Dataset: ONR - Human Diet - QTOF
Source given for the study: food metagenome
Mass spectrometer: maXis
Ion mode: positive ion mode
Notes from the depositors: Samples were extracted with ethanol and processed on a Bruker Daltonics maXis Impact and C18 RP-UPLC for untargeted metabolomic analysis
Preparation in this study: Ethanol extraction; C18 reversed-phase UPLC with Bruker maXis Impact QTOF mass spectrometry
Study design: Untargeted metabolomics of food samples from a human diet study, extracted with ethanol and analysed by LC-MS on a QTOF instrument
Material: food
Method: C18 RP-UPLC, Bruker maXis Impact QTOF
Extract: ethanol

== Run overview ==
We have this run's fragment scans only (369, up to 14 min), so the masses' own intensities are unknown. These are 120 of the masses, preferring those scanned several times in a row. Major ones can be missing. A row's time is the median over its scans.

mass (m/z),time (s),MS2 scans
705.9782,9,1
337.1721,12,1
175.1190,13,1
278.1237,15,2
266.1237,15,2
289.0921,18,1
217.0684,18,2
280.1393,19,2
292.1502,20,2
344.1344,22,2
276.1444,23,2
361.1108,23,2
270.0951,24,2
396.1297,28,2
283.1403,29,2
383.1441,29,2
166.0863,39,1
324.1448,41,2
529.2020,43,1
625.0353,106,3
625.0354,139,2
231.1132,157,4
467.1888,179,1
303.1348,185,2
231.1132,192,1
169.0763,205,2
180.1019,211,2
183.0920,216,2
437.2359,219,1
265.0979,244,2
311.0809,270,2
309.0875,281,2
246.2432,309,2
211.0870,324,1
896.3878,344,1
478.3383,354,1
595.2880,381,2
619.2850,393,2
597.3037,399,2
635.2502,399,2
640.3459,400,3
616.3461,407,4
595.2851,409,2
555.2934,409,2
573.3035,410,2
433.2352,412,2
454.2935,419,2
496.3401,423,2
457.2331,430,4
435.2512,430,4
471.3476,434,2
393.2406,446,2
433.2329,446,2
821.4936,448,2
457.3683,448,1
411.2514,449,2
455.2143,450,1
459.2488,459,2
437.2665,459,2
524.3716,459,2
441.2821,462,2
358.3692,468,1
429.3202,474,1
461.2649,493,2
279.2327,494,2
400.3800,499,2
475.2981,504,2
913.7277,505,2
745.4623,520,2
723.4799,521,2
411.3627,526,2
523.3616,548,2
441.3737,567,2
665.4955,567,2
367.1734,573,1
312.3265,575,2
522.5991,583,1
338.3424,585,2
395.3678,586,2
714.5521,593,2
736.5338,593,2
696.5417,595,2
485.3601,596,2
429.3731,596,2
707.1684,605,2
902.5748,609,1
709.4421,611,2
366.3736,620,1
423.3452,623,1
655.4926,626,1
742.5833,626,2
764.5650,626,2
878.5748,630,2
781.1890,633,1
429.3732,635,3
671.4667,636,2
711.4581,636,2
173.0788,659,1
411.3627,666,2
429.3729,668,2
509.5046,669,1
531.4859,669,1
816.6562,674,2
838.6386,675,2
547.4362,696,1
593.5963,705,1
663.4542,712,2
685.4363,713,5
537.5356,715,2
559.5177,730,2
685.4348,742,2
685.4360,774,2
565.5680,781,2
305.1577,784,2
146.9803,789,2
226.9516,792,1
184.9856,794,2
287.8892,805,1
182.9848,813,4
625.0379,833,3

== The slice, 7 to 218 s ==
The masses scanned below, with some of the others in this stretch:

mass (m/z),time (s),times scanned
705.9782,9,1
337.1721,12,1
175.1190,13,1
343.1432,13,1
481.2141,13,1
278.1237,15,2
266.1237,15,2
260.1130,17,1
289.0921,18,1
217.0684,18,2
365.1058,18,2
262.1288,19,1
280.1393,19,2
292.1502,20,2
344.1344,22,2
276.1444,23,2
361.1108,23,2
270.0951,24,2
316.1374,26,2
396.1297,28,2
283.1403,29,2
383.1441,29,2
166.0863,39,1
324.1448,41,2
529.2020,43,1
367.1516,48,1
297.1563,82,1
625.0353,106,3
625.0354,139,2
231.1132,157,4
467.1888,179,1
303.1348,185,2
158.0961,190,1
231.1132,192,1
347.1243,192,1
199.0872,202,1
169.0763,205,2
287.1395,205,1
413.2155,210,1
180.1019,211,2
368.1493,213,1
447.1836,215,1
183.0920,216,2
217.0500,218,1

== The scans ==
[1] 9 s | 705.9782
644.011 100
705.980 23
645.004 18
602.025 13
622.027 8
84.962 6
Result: Formula C19H22FNO20S2 ([M+K]+), rings plus double bonds: 9. No structure assigned.

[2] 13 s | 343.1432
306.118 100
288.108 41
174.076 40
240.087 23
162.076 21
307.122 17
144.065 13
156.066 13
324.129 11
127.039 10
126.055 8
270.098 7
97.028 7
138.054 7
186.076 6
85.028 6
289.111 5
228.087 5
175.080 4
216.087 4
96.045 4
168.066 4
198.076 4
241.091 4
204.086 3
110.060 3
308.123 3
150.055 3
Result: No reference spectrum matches. No confident formula. By mass alone: 174.076 C7H12NO4+, 156.066 C7H10NO3+, 144.065 C6H10NO3+, 127.039 C6H7O3+, 126.055 C6H8NO2+.

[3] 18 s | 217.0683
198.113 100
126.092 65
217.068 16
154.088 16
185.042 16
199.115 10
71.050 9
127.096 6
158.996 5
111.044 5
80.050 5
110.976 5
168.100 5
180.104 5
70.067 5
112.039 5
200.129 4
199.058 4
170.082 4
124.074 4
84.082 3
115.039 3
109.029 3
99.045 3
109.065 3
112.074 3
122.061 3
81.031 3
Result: Best ion formula, uncertain: C7H14NaO6+. This spectrum alone may not be enough to confirm it. Some main peaks are unassigned, so the spectrum may be mixed.

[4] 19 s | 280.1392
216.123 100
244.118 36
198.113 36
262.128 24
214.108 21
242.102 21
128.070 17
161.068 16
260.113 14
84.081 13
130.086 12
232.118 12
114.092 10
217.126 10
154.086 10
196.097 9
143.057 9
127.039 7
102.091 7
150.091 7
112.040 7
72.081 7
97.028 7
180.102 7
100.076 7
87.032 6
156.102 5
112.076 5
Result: Ion C11H22NO7+, likely [M+H]+ of C11H21NO7; structure open. Likely class: Carboxylic acids and derivatives.
Structure candidates for C11H21NO7 [M+H]+, most likely first: 22% CC(C)C(NCC(=O)C(O)C(O)C(O)CO)C(=O)O; 20% N-(1-Deoxy-1-fructosyl)valine, CC(C)C(NCC1(O)OC(CO)C(O)C1O)C(=O)O; 19% N-(1-deoxy-fructopyranos-1-yl)-valine betaine, CC(C)C(NCC1(O)OCC(O)C(O)C1O)C(=O)O; 8% CC(C)C(NC(C=O)C(O)C(O)C(O)CO)C(=O)O; 31% something else

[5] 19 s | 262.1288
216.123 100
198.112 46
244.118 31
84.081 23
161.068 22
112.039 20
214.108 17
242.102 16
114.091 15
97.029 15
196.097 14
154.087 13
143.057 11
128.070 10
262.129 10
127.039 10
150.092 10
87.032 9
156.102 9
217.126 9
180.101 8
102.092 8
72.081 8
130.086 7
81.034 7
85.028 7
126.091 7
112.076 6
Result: Appears at about the same time as scan 4, and together they fit one molecule, C11H21NO7, as [M+H]+ there and [M+H-H2O]+ here. That would make the ion C11H20NO6+.

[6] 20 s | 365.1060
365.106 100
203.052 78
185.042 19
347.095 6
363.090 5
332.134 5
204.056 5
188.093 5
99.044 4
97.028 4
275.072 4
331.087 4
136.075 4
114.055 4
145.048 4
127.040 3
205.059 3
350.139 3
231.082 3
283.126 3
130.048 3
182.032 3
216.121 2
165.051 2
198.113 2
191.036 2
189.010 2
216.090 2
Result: Ion C12H22NaO11+, likely [M+Na]+ of C12H22O11; structure open.

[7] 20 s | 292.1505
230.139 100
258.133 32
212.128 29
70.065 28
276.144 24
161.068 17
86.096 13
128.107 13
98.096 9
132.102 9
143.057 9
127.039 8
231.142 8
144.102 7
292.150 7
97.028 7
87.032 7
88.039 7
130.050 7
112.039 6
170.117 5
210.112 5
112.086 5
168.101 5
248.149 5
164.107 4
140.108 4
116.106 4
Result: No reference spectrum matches. No confident formula. By mass alone: 132.102 C6H14NO2+, 128.107 C7H14NO+, 98.096 C6H12N+, 86.096 C5H12N+, 70.065 C4H8N+. Often a marker: 70.065 (proline immonium); isomers are possible.

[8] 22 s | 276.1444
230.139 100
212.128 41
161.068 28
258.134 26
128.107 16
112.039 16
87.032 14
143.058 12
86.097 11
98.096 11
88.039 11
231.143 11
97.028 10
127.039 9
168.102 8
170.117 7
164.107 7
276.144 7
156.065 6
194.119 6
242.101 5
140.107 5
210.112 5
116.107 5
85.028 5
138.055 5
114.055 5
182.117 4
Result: Ion formula C12H22NO6+; adduct and structure open. Likely class: Carboxylic acids and derivatives.

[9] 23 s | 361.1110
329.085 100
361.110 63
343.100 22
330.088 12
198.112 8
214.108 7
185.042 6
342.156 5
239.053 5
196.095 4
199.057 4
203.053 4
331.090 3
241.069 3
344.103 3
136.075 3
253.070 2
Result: Peaks explained: 343.100 C13H20NaO9+, 329.085 C12H18NaO9+, 239.053 C9H12NaO6+, 185.042 C6H10NaO5+. Ion C13H22NaO10+, likely [M+Na]+ of C13H22O10; structure open.

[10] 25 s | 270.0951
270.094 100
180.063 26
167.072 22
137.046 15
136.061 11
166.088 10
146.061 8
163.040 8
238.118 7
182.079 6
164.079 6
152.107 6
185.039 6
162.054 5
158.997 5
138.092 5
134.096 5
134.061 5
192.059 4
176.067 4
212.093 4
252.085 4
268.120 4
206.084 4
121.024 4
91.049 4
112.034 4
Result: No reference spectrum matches. No confident formula. Losses from the precursor: H2O to 252.085. By mass alone: 138.092 C8H12NO+.

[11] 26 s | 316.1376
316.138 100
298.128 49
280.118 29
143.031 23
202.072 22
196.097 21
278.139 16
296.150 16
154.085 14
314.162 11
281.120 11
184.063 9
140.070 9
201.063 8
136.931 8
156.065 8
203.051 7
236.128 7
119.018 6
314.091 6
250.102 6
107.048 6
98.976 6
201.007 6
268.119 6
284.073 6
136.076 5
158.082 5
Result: Ion formula C12H23NNaO7+; adduct and structure open. This scan alone may not settle the call.

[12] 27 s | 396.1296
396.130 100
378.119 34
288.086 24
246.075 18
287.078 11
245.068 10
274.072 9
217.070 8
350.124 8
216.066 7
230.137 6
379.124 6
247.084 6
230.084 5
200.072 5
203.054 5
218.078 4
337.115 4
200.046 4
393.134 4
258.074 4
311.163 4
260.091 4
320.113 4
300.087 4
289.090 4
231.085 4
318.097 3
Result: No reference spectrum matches. No confident formula. Losses from the precursor: H2O to 378.119, CH2O2 to 350.124, C6H12O6 to 216.066.

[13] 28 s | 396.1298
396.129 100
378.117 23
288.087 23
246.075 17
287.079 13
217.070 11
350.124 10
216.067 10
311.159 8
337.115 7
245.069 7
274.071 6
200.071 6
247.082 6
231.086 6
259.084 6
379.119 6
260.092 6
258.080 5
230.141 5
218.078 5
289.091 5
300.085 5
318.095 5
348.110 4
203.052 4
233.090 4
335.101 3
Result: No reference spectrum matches. No confident formula. Losses from the precursor: CH2O2 to 350.124, C6H12O6 to 216.067.

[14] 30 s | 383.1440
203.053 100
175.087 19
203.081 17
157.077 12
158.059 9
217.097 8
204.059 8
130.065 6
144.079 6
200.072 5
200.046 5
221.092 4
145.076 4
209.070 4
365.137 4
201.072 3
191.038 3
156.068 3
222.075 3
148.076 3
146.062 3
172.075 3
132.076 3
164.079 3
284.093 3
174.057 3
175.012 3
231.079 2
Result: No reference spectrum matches. No confident formula. Losses from the precursor: C6H12O6 to 203.081. By mass alone: 157.077 C10H9N2+, 130.065 C9H8N+.

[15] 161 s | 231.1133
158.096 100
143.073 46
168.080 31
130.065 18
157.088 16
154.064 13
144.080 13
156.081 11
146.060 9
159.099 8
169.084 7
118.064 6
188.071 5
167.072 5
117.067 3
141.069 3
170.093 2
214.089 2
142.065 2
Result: Tetrahydroharman-3-carboxylic acid, C13H14N2O2, [M+H]+, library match (level 2). SMILES CC1NC(C(=O)O)Cc2c1[nH]c1ccccc21

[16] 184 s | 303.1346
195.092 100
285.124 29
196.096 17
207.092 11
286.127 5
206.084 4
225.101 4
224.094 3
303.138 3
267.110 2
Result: Assigned product ions: 285.124 C16H17N2O3+, 207.092 C14H11N2+, 195.092 C13H11N2+. [M+H]+ of C16H18N2O4; best candidate, uncertain: Aspergillspin B, OCC(O)C(O)CC(O)c1nccc2c1[nH]c1ccccc12.
Structure candidates for C16H18N2O4 [M+H]+, most likely first: 63% Aspergillspin B, OCC(O)C(O)CC(O)c1nccc2c1[nH]c1ccccc12; 37% something else

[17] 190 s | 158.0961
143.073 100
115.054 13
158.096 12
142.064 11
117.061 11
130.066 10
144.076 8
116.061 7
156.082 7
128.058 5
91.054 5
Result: Ion formula C11H12N+; adduct and structure open. May be an in-source fragment.

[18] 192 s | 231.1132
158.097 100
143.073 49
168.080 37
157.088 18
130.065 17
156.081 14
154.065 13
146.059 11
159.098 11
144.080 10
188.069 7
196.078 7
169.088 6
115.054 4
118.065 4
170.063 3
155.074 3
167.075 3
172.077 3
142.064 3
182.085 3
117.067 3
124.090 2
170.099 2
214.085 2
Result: Fragment formulas: 168.080 C12H10N+, 158.097 C11H12N+. Putatively Tetrahydroharman-3-carboxylic acid (C13H14N2O2, [M+H]+): CC1NC(C(=O)O)Cc2c1[nH]c1ccccc21

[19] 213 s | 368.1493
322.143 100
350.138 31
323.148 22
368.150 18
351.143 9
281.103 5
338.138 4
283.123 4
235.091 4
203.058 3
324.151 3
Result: Assigned product ions: 350.138 C21H20NO4+, 338.138 C20H20NO4+, 322.143 C20H20NO3+. Best ion formula, uncertain: C21H22NO5+.

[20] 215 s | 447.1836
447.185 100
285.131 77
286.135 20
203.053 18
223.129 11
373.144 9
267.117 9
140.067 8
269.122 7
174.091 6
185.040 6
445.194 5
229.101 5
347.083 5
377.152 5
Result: Assigned product ions: 285.131 C12H22NaO6+, 269.122 C10H21O8+, 229.101 C18H13+, 203.053 C6H12NaO6+. Ion C18H32NaO11+, likely [M+Na]+ of C18H32O11; structure open.

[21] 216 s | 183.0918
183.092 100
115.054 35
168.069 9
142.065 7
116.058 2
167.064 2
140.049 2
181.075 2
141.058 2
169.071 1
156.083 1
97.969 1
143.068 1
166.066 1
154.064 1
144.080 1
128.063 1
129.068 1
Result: Fragment formulas: 142.065 C10H8N+, 140.049 C10H6N+, 115.054 C9H7+. Best structure, with high confidence: Harman, Cc1nccc2c1[nH]c1ccccc12 (C12H10N2, [M+H]+). Likely class: Harmala alkaloids.
Structure candidates for C12H10N2 [M+H]+, most likely first: 92% Harman, Cc1nccc2c1[nH]c1ccccc12; 8% something else

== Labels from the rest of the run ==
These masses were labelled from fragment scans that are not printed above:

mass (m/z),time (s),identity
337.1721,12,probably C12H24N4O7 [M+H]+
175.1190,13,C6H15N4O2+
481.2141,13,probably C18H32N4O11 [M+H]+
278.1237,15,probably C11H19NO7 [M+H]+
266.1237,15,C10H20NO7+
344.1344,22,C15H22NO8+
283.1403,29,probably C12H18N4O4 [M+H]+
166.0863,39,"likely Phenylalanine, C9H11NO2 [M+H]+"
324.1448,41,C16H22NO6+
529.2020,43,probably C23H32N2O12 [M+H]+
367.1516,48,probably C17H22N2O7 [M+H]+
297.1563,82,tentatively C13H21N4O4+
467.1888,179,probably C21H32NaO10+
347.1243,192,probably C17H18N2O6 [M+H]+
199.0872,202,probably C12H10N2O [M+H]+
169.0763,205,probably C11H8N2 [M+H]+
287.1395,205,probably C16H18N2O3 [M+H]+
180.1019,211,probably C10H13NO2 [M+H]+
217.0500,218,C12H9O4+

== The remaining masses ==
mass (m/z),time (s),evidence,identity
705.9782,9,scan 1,probably C19H22FNO20S2 [M+K]+
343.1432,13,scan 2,unassigned
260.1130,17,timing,probably [M+H-H2O]+ of the molecule that gives 278.1237 (C11H19NO7)
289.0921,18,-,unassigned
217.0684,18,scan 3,tentatively C7H14NaO6+ (the spectrum may be mixed)
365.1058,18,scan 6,probably C12H22O11 [M+Na]+
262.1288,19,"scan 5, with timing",probably [M+H-H2O]+ of the molecule that gives 280.1393 (C11H21NO7)
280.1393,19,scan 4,probably C11H21NO7 [M+H]+
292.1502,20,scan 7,unassigned
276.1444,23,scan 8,C12H22NO6+
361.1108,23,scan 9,probably C13H22O10 [M+Na]+
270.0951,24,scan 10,unassigned
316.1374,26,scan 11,probably C12H23NNaO7+
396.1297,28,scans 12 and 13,unassigned
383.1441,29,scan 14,unassigned
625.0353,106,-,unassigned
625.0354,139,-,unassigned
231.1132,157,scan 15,"putatively Tetrahydroharman-3-carboxylic acid, C13H14N2O2 [M+H]+"
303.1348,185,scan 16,"tentatively Aspergillspin B, C16H18N2O4 [M+H]+"
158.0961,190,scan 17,C11H12N+
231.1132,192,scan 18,"putatively Tetrahydroharman-3-carboxylic acid, C13H14N2O2 [M+H]+"
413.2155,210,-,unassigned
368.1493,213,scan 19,tentatively C21H22NO5+
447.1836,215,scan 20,probably C18H32O11 [M+Na]+
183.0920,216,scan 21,"Harman, C12H10N2 [M+H]+"

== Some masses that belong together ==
- At 15 s, 2 masses probably come from one molecule, C11H19NO7: 278.1237 [M+H]+ and 260.1130 [M+H-H2O]+.
- At 19 s, 2 masses probably come from one molecule, C11H21NO7: 280.1393 [M+H]+ and 262.1288 [M+H-H2O]+.